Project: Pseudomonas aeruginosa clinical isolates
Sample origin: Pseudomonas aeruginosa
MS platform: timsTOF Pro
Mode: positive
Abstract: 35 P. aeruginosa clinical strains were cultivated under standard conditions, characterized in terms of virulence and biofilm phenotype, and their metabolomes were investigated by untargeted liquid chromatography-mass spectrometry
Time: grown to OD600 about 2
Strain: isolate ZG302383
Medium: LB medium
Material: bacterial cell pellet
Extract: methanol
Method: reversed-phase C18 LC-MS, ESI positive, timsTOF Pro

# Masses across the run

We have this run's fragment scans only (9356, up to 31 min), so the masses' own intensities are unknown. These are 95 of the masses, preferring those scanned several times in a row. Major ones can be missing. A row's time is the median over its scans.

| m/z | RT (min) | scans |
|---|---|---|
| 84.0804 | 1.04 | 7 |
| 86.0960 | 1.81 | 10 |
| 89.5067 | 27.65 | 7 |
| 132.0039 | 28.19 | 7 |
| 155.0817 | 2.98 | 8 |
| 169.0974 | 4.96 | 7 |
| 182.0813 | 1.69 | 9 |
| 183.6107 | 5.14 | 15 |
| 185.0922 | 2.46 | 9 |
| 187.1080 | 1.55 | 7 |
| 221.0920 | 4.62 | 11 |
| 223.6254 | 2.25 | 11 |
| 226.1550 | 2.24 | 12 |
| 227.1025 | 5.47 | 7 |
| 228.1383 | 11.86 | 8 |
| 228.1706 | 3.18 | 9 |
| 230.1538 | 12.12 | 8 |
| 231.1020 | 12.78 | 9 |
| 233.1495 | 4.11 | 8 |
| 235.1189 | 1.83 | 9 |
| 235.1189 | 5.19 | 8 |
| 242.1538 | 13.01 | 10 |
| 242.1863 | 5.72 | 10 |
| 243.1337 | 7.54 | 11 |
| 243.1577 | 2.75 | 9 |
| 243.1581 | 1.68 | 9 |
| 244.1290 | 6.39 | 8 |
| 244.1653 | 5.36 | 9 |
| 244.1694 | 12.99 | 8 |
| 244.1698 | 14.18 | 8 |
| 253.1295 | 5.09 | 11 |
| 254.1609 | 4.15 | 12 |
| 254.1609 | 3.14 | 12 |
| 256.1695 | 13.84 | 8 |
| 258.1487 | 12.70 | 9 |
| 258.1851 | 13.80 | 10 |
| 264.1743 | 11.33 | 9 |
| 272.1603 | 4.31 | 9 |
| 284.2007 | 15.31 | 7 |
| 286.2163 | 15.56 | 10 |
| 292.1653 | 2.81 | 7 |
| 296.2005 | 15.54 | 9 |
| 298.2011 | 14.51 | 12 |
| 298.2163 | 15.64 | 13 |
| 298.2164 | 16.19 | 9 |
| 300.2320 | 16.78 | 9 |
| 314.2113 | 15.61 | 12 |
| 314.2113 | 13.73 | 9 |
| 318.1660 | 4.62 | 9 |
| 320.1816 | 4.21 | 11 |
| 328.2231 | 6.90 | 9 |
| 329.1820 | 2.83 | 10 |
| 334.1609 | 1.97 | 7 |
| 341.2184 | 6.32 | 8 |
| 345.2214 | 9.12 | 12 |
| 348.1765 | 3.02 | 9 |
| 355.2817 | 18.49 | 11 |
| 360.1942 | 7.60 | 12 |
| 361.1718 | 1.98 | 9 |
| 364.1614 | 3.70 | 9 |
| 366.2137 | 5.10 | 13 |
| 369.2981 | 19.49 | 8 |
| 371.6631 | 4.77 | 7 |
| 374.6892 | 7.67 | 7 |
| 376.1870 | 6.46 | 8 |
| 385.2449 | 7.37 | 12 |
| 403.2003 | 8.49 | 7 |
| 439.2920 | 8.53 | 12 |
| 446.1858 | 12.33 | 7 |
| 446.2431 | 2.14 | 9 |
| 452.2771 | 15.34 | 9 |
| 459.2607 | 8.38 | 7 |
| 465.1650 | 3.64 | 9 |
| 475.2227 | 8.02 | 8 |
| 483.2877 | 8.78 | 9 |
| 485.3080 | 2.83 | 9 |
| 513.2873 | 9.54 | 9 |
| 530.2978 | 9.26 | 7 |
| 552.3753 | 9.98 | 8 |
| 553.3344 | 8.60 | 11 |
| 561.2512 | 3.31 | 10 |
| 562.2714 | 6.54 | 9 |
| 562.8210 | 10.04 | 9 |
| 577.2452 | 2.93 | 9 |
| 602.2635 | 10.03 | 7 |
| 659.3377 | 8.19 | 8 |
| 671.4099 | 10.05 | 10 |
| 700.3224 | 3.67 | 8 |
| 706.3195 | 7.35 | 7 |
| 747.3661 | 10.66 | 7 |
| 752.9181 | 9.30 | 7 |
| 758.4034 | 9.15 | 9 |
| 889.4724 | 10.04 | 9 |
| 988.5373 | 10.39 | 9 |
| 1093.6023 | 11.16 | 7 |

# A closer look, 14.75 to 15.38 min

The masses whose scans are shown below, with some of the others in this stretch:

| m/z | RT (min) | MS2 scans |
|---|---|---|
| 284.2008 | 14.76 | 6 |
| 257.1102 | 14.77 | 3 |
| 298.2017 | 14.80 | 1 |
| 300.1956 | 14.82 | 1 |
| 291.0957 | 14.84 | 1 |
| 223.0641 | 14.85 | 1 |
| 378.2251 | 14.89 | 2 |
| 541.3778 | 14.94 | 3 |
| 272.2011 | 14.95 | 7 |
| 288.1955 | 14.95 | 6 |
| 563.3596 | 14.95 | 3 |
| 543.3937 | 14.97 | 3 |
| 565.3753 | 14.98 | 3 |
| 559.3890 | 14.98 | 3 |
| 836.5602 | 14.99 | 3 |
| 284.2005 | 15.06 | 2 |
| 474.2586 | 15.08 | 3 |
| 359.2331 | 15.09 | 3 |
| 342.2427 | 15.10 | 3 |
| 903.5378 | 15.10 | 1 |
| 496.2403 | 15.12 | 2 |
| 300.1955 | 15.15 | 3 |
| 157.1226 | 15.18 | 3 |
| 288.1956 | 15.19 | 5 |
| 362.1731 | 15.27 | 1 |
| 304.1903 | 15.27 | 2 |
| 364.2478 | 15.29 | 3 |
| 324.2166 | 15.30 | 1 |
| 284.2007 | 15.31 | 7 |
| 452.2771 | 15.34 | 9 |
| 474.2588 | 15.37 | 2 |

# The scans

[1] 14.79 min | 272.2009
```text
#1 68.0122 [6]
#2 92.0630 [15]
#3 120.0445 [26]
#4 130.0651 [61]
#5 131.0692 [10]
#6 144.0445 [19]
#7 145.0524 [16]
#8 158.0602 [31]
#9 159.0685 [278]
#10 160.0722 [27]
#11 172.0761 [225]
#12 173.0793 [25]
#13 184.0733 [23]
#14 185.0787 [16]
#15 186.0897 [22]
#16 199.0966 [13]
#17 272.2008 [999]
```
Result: Likely 2-Nonylquinolin-4(1h)-One, CCCCCCCCCc1cc(=O)c2ccccc2[nH]1 (C18H25NO, [M+H]+). Estimated probability 0.75.
Ranked candidates for C18H25NO [M+H]+: 0.75 2-Nonylquinolin-4(1h)-One, CCCCCCCCCc1cc(=O)c2ccccc2[nH]1; 0.25 not listed
Peak assignments: m/z 120.0445 C7H6NO+ loss of C11H20; m/z 130.0651 C9H8N+ loss of C9H18O; m/z 144.0445 C9H6NO+ loss of C9H20; m/z 158.0602 C10H8NO+ loss of C8H18; m/z 159.0685 C10H9NO+•; m/z 172.0761 C11H10NO+ loss of C7H16; m/z 272.2008 C18H26NO+ (precursor)

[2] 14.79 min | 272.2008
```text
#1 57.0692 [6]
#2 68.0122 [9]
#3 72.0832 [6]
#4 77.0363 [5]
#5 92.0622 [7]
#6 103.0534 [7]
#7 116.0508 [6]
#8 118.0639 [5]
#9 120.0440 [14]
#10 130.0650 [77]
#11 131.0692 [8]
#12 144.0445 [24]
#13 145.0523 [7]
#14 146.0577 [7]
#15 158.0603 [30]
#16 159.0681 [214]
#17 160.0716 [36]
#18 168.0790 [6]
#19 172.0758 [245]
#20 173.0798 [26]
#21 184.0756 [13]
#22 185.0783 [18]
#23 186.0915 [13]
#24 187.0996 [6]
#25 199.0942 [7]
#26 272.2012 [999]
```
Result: Likely 2-Nonylquinolin-4(1h)-One, CCCCCCCCCc1cc(=O)c2ccccc2[nH]1 (C18H25NO, [M+H]+). Estimated probability 0.75.
Ranked candidates for C18H25NO [M+H]+: 0.75 2-Nonylquinolin-4(1h)-One, CCCCCCCCCc1cc(=O)c2ccccc2[nH]1; 0.25 not listed
Peak assignments: m/z 120.0440 C7H6NO+ loss of C11H20; m/z 130.0650 C9H8N+ loss of C9H18O; m/z 144.0445 C9H6NO+ loss of C9H20; m/z 158.0603 C10H8NO+ loss of C8H18; m/z 159.0681 C10H9NO+•; m/z 172.0758 C11H10NO+ loss of C7H16; m/z 186.0915 C12H12NO+ loss of C6H14; m/z 272.2012 C18H26NO+ (precursor)

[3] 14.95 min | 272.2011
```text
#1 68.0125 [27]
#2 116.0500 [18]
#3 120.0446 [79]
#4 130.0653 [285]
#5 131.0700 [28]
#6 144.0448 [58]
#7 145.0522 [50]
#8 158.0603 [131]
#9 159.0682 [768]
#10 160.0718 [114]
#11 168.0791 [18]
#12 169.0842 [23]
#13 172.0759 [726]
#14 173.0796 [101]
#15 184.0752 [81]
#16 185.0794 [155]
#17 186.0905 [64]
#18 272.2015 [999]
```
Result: Likely 2-Nonylquinolin-4(1h)-One, CCCCCCCCCc1cc(=O)c2ccccc2[nH]1 (C18H25NO, [M+H]+). Estimated probability 0.75.
Ranked candidates for C18H25NO [M+H]+: 0.75 2-Nonylquinolin-4(1h)-One, CCCCCCCCCc1cc(=O)c2ccccc2[nH]1; 0.25 not listed
Peak assignments: m/z 120.0446 C7H6NO+ loss of C11H20; m/z 130.0653 C9H8N+ loss of C9H18O; m/z 144.0448 C9H6NO+ loss of C9H20; m/z 158.0603 C10H8NO+ loss of C8H18; m/z 159.0682 C10H9NO+•; m/z 172.0759 C11H10NO+ loss of C7H16; m/z 272.2015 C18H26NO+ (precursor)

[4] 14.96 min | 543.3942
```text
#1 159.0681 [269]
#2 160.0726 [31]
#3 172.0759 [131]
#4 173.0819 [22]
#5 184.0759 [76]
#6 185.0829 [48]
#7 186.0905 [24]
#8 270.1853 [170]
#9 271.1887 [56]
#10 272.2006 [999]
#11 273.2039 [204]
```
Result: Tentative composition C36H51N2O2+. Estimated probability 0.89.
Peak assignments: m/z 159.0681 C10H9NO+•; m/z 172.0759 C11H10NO+; m/z 184.0759 C12H10NO+; m/z 270.1853 C18H24NO+; m/z 272.2006 C18H26NO+

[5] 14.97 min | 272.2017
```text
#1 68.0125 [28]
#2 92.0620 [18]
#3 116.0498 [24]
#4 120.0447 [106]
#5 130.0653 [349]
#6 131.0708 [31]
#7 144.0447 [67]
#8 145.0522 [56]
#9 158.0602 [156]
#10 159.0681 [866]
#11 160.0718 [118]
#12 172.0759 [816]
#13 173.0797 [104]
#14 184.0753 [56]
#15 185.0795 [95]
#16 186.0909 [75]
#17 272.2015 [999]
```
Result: Likely 2-Nonylquinolin-4(1h)-One, CCCCCCCCCc1cc(=O)c2ccccc2[nH]1 (C18H25NO, [M+H]+). Estimated probability 0.75.
Ranked candidates for C18H25NO [M+H]+: 0.75 2-Nonylquinolin-4(1h)-One, CCCCCCCCCc1cc(=O)c2ccccc2[nH]1; 0.25 not listed
Peak assignments: m/z 120.0447 C7H6NO+ loss of C11H20; m/z 130.0653 C9H8N+ loss of C9H18O; m/z 144.0447 C9H6NO+ loss of C9H20; m/z 158.0602 C10H8NO+ loss of C8H18; m/z 159.0681 C10H9NO+•; m/z 172.0759 C11H10NO+ loss of C7H16; m/z 186.0909 C12H12NO+ loss of C6H14; m/z 272.2015 C18H26NO+ (precursor)

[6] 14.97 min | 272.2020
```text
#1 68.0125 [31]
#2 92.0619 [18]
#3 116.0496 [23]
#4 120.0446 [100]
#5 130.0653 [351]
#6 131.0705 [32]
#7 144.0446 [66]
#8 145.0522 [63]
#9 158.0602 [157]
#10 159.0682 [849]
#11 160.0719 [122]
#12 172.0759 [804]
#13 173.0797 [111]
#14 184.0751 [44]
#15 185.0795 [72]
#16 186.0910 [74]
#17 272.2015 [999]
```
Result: Likely 2-Nonylquinolin-4(1h)-One, CCCCCCCCCc1cc(=O)c2ccccc2[nH]1 (C18H25NO, [M+H]+). Estimated probability 0.75. Likely class: Quinolines and derivatives.
Ranked candidates for C18H25NO [M+H]+: 0.75 2-Nonylquinolin-4(1h)-One, CCCCCCCCCc1cc(=O)c2ccccc2[nH]1; 0.25 not listed
Peak assignments: m/z 120.0446 C7H6NO+ loss of C11H20; m/z 130.0653 C9H8N+ loss of C9H18O; m/z 144.0446 C9H6NO+ loss of C9H20; m/z 158.0602 C10H8NO+ loss of C8H18; m/z 159.0682 C10H9NO+•; m/z 172.0759 C11H10NO+ loss of C7H16; m/z 186.0910 C12H12NO+ loss of C6H14; m/z 272.2015 C18H26NO+ (precursor)

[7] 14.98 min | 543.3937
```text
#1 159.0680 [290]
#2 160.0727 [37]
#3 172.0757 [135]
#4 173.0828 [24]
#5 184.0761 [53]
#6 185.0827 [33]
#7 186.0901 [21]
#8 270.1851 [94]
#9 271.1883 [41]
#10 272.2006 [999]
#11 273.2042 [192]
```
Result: Tentative composition C36H51N2O2+. Estimated probability 0.89.
Peak assignments: m/z 159.0680 C10H9NO+•; m/z 172.0757 C11H10NO+; m/z 184.0761 C12H10NO+; m/z 270.1851 C18H24NO+; m/z 272.2006 C18H26NO+

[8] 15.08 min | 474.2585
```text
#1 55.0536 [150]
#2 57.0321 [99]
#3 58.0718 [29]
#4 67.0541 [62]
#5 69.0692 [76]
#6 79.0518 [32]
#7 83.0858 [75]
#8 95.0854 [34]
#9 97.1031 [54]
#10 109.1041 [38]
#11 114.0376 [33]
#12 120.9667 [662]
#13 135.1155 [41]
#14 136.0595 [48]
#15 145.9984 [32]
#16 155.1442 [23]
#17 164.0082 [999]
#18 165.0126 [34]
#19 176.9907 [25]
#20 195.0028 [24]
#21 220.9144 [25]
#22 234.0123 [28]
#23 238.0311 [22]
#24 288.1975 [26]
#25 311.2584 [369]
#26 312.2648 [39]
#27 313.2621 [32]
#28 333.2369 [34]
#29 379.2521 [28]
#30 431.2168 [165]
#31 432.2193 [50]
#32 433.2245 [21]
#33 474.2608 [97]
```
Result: Ion C21H42NNaO7P+, likely [M+Na]+ of C21H42NO7P; structure open. Estimated probability 0.95.
Peak assignments: m/z 55.0536 C4H7+; m/z 67.0541 C5H7+; m/z 69.0692 C5H9+; m/z 83.0858 C6H11+; m/z 164.0082 C2H8NNaO4P+; m/z 311.2584 C19H35O3+ loss of C2H7NNaO4P; m/z 431.2168 C19H37NaO7P+ loss of C2H5N; m/z 474.2608 C21H42NNaO7P+ (precursor)

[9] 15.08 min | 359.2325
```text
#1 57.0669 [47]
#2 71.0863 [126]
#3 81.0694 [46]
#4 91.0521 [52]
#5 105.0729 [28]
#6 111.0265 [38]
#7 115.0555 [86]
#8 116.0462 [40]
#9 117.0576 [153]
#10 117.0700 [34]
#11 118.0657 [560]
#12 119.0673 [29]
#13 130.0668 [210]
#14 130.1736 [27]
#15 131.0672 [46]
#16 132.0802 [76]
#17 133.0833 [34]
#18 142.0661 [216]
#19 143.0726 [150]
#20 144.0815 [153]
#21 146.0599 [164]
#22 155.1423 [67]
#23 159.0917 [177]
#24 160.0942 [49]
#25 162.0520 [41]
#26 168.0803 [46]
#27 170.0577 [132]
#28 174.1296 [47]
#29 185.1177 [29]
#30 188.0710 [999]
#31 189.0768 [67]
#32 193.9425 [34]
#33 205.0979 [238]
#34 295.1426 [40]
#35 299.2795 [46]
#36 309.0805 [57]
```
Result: [M+H]+ of C21H30N2O3. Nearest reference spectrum C10:0 N-Acyl Tryptophan, CCCCCCCCCC(=O)NC(Cc1c[nH]c2ccccc12)C(=O)O; the fit is partial, so an isomer is as likely.
Peak assignments: m/z 117.0576 C8H7N+•; m/z 118.0657 C8H8N+; m/z 132.0802 C9H10N+; m/z 142.0661 C10H8N+; m/z 143.0726 C10H9N+•; m/z 144.0815 C10H10N+; m/z 146.0599 C9H8NO+; m/z 159.0917 C10H11N2+; m/z 188.0710 C11H10NO2+ loss of C10H21NO; m/z 205.0979 C11H13N2O2+ loss of C10H18O

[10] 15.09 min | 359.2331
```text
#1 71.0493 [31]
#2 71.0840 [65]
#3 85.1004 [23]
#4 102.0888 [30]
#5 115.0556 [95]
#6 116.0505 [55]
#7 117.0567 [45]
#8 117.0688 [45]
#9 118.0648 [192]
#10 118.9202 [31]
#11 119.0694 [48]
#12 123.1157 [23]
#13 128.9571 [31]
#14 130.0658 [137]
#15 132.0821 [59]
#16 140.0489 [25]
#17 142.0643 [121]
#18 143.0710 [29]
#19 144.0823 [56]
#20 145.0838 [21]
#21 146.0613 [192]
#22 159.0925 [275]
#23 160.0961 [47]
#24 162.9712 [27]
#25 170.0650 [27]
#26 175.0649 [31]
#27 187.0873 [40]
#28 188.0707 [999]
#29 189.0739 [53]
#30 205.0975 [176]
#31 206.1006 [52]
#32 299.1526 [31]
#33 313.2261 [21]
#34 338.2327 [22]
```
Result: Likely C10:0 N-Acyl Tryptophan, CCCCCCCCCC(=O)NC(Cc1c[nH]c2ccccc12)C(=O)O (C21H30N2O3, [M+H]+). Estimated probability 0.87.
Ranked candidates for C21H30N2O3 [M+H]+: 0.87 C10:0 N-Acyl Tryptophan, CCCCCCCCCC(=O)NC(Cc1c[nH]c2ccccc12)C(=O)O; 0.13 not listed
Peak assignments: m/z 116.0505 C8H6N+; m/z 118.0648 C8H8N+; m/z 130.0658 C9H8N+ indolylmethyl (quinolinium); m/z 159.0925 C10H11N2+ tryptophan immonium; m/z 187.0873 C11H11N2O+ loss of C10H20O2; m/z 188.0707 C11H10NO2+ loss of C10H21NO; m/z 205.0975 C11H13N2O2+ loss of C10H18O

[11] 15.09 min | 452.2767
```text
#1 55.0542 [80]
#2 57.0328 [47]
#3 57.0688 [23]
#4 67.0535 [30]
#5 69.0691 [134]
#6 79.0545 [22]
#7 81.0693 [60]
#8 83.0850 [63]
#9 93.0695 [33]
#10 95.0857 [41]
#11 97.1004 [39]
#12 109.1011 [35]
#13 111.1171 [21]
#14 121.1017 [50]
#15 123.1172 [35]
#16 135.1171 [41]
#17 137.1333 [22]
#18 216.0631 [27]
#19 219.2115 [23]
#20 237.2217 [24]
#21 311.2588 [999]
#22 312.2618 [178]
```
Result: Lipid: LPE 16:1 (C21H42NO7P, [M+H]+).
Peak assignments: m/z 55.0542 C4H7+; m/z 57.0328 C3H5O+; m/z 69.0691 C5H9+; m/z 81.0693 C6H9+; m/z 83.0850 C6H11+; m/z 95.0857 C7H11+; m/z 121.1017 C9H13+; m/z 135.1171 C10H15+; m/z 311.2588 C19H35O3+ loss of C2H8NO4P

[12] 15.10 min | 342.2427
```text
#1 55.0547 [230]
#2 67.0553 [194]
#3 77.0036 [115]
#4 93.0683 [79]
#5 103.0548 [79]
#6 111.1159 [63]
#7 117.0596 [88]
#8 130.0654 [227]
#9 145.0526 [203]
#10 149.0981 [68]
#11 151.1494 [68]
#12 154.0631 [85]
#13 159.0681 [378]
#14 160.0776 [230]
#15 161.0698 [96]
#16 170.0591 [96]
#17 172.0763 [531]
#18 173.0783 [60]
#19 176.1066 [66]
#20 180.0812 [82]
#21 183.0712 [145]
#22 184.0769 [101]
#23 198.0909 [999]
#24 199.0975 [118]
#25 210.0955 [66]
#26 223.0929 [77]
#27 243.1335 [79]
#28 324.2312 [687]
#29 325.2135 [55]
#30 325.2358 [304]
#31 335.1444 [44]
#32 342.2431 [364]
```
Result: The ion is C22H32NO2+. Estimated probability 0.97.
Peak assignments: m/z 55.0547 C4H7+; m/z 67.0553 C5H7+; m/z 103.0548 C8H7+; m/z 130.0654 C9H8N+; m/z 145.0526 C9H7NO+•; m/z 159.0681 C10H9NO+•; m/z 172.0763 C11H10NO+ loss of C11H22O; m/z 176.1066 C11H14NO+ loss of C11H18O; m/z 180.0812 C13H10N+; m/z 184.0769 C12H10NO+ loss of C10H22O; m/z 198.0909 C13H12NO+ loss of C9H20O; m/z 342.2431 C22H32NO2+ (precursor)

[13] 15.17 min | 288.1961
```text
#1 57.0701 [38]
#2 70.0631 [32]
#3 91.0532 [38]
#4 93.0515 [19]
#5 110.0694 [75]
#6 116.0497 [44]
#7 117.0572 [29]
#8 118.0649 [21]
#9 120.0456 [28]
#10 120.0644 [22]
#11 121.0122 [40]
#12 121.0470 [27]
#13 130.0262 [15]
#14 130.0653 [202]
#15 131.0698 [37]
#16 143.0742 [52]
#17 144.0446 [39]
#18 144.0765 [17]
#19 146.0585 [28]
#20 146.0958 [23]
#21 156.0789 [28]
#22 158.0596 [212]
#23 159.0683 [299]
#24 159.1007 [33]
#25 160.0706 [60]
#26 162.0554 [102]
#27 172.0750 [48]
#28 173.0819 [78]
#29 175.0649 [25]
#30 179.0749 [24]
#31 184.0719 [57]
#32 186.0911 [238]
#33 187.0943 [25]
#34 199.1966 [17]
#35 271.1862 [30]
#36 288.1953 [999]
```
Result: The ion is C18H26NO2+. Estimated probability 1.00. Likely class: Quinolines and derivatives.
Peak assignments: m/z 57.0701 C4H9+; m/z 116.0497 C8H6N+ loss of C10H20O2; m/z 118.0649 C8H8N+ loss of C10H18O2; m/z 130.0653 C9H8N+ loss of C9H18O2; m/z 143.0742 C10H9N+•; m/z 144.0446 C9H6NO+ loss of C9H20O; m/z 146.0958 C10H12N+ loss of C8H14O2; m/z 158.0596 C10H8NO+ loss of C8H18O; m/z 159.0683 C10H9NO+•; m/z 162.0554 C9H8NO2+ loss of C9H18; m/z 172.0750 C11H10NO+ loss of C7H16O; m/z 186.0911 C12H12NO+ loss of C6H14O; m/z 288.1953 C18H26NO2+ (precursor)

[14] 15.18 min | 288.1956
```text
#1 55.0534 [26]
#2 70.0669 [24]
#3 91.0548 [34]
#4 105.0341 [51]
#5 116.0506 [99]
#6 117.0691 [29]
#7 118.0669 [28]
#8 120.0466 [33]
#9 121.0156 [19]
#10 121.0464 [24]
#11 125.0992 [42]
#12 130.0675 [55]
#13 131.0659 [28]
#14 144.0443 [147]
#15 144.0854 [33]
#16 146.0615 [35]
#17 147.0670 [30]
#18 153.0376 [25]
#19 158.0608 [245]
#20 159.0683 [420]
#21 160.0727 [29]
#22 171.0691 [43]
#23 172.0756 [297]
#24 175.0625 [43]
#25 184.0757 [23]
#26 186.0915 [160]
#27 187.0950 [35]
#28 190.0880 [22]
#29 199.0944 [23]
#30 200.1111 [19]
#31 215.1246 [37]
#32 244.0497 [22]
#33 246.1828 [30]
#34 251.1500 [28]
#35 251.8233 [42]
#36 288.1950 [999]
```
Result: The ion is C18H26NO2+. Estimated probability 1.00.
Peak assignments: m/z 55.0534 C4H7+; m/z 91.0548 C7H7+ loss of C11H19NO2; m/z 105.0341 C7H5O+ loss of C11H21NO; m/z 116.0506 C8H6N+ loss of C10H20O2; m/z 117.0691 C9H9+ loss of C9H17NO2; m/z 144.0443 C9H6NO+ loss of C9H20O; m/z 158.0608 C10H8NO+ loss of C8H18O; m/z 159.0683 C10H9NO+•; m/z 171.0691 C11H9NO+•; m/z 172.0756 C11H10NO+ loss of C7H16O; m/z 175.0625 C10H9NO2+•; m/z 186.0915 C12H12NO+ loss of C6H14O; m/z 288.1950 C18H26NO2+ (precursor)

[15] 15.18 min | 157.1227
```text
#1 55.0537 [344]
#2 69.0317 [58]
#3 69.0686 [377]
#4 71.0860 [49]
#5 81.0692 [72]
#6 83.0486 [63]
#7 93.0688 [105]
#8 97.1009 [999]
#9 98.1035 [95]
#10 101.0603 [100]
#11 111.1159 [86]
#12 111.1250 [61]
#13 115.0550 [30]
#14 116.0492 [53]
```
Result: The ion is C9H17O2+. Estimated probability 0.92.
Peak assignments: m/z 55.0537 C4H7+ loss of C5H10O2; m/z 71.0860 C5H11+ loss of C4H6O2; m/z 81.0692 C6H9+ loss of C3H8O2; m/z 83.0486 C5H7O+ loss of C4H10O; m/z 97.1009 C7H13+ loss of C2H4O2; m/z 101.0603 C5H9O2+ loss of C4H8

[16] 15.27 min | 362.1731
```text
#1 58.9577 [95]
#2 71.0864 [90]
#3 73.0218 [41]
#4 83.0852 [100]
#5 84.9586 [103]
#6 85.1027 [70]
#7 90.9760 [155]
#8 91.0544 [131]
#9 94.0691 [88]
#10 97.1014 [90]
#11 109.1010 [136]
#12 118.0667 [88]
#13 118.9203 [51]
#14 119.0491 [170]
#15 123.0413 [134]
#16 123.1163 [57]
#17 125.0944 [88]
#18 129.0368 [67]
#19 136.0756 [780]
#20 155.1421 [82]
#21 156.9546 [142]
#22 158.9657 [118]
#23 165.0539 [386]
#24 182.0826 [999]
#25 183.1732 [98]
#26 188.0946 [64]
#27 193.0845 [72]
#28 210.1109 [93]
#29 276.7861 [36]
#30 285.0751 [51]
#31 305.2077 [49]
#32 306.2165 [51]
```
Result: By mass alone: 123.1163 C9H15+, 109.1010 C8H13+, 97.1014 C7H13+, 91.0544 C7H7+, 83.0852 C6H11+.

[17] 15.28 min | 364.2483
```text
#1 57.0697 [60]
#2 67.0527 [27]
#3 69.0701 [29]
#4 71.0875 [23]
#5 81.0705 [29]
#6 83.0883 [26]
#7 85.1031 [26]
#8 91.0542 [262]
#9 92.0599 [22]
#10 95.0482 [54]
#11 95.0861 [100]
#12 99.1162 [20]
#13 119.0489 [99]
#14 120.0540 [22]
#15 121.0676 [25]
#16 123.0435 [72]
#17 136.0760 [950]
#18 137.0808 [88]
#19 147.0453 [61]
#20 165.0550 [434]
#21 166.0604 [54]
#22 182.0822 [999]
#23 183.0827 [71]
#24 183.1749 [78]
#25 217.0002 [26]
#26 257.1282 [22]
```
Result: Putatively N-Dodecanoyl-L-Tyrosine (C21H33NO4, [M+H]+): CCCCCCCCCCCC(=O)NC(Cc1ccc(O)cc1)C(=O)O Branching and double-bond position are not determined by this spectrum.
Peak assignments: m/z 57.0697 C4H9+; m/z 81.0705 C6H9+; m/z 91.0542 C7H7+; m/z 95.0861 C7H11+; m/z 119.0489 C8H7O+; m/z 123.0435 C7H7O2+; m/z 136.0760 C8H10NO+; m/z 147.0453 C9H7O2+; m/z 165.0550 C9H9O3+ loss of C12H25NO; m/z 182.0822 C9H12NO3+ loss of C12H22O; m/z 183.1749 C12H23O+ loss of C9H11NO3

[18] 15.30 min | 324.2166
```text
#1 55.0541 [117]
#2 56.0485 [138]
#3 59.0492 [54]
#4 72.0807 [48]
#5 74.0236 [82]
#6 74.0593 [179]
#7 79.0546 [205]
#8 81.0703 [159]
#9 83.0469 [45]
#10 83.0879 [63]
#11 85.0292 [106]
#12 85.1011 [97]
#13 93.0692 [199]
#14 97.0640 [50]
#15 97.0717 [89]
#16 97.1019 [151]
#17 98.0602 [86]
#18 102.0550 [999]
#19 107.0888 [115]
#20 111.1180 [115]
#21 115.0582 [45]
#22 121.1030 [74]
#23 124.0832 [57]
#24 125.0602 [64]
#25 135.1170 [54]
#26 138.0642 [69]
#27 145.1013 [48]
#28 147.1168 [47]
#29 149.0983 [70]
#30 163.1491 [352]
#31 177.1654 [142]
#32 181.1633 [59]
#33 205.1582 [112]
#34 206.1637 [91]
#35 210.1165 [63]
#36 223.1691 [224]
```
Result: A weak lead: FA 14:2;O amide of homoserine lactone, C18H29NO4, [M+H]+. Estimated probability 0.65.
Peak assignments: m/z 55.0541 C4H7+; m/z 59.0492 C3H7O+; m/z 72.0807 C4H10N+; m/z 74.0236 C2H4NO2+; m/z 74.0593 C3H8NO+; m/z 79.0546 C6H7+; m/z 81.0703 C6H9+; m/z 85.0292 C4H5O2+; m/z 85.1011 C6H13+; m/z 93.0692 C7H9+; m/z 97.0640 C6H9O+; m/z 97.1019 C7H13+; m/z 98.0602 C5H8NO+; m/z 102.0550 C4H8NO2+; m/z 125.0602 C7H9O2+ loss of C11H21NO2; m/z 135.1170 C10H15+ loss of C8H15NO4; m/z 145.1013 C11H13+ loss of C7H17NO4; m/z 147.1168 C11H15+ loss of C7H15NO4; m/z 163.1491 C12H19+ loss of C6H11NO4; m/z 205.1582 C14H21O+ loss of C4H9NO3; m/z 223.1691 C14H23O2+ loss of C4H7NO2

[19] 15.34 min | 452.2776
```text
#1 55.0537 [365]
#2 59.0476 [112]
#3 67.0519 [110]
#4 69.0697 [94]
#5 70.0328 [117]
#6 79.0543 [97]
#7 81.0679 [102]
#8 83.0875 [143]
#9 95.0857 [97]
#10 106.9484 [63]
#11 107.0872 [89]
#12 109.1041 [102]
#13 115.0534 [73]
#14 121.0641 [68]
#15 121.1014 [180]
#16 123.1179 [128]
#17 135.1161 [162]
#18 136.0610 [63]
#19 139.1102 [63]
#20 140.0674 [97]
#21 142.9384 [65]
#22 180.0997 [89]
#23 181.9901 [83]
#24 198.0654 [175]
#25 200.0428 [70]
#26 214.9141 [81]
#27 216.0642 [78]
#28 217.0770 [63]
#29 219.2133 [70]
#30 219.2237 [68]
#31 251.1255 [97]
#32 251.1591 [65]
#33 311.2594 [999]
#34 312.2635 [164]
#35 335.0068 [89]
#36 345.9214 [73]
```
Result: Lipid: LPE 16:1 (C21H42NO7P, [M+H]+).
Peak assignments: m/z 55.0537 C4H7+; m/z 69.0697 C5H9+; m/z 79.0543 C6H7+; m/z 95.0857 C7H11+; m/z 115.0534 C9H7+; m/z 121.0641 C8H9O+; m/z 121.1014 C9H13+; m/z 123.1179 C9H15+; m/z 135.1161 C10H15+; m/z 136.0610 C4H10NO4+; m/z 216.0642 C5H15NO6P+; m/z 311.2594 C19H35O3+ loss of C2H8NO4P

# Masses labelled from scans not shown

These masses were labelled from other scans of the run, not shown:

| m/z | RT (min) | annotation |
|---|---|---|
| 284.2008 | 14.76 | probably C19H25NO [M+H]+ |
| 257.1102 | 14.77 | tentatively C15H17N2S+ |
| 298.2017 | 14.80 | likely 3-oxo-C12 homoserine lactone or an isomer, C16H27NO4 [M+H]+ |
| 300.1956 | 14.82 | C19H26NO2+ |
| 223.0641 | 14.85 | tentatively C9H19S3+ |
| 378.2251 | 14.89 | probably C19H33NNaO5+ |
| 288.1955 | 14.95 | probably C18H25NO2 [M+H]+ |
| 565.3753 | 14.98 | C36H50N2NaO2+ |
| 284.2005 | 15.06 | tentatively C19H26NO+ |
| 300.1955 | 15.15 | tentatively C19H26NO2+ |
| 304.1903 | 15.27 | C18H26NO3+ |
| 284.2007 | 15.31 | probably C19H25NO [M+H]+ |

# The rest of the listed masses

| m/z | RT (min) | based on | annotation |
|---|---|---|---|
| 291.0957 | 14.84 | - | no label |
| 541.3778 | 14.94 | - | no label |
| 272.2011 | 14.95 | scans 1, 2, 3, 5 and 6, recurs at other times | likely 2-Nonylquinolin-4(1h)-One, C18H25NO [M+H]+ (perhaps background, or a peak's tail) |
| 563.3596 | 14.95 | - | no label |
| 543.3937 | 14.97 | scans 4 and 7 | tentatively C36H51N2O2+ |
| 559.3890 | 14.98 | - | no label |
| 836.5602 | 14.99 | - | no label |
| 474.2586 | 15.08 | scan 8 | probably C21H42NO7P [M+Na]+ |
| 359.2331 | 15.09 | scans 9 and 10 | likely C10:0 N-Acyl Tryptophan, C21H30N2O3 [M+H]+ |
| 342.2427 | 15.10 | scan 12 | C22H32NO2+ |
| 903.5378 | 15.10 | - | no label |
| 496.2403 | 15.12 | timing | probably [M+2Na-H]+ of the molecule that gives 474.2586 (C21H42NO7P) |
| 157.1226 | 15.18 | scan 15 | C9H17O2+ |
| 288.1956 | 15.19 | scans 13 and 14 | C18H26NO2+ |
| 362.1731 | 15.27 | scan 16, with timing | probably [M+K]+ of the molecule that gives 324.2166 (tentatively FA 14:2;O amide of homoserine lactone) |
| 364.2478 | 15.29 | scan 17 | putatively N-Dodecanoyl-L-Tyrosine or an isomer, C21H33NO4 [M+H]+ |
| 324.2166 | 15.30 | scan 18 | tentatively FA 14:2;O amide of homoserine lactone, C18H29NO4 [M+H]+ |
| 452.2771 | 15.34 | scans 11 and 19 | LPE 16:1, C21H42NO7P [M+H]+ |
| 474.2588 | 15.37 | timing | probably [M+Na]+ of the molecule that gives 452.2771 (LPE 16:1) |

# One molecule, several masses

- At 15.08 min, 2 masses probably come from one molecule, C21H42NO7P: 474.2586 [M+Na]+ and 496.2403 [M+2Na-H]+.
- At 15.30 min, 2 masses probably come from one molecule, tentatively FA 14:2;O amide of homoserine lactone (C18H29NO4): 324.2166 [M+H]+ and 362.1731 [M+K]+.
- At 15.34 min, 2 masses probably come from one molecule, LPE 16:1 (C21H42NO7P): 452.2771 [M+H]+ and 474.2588 [M+Na]+.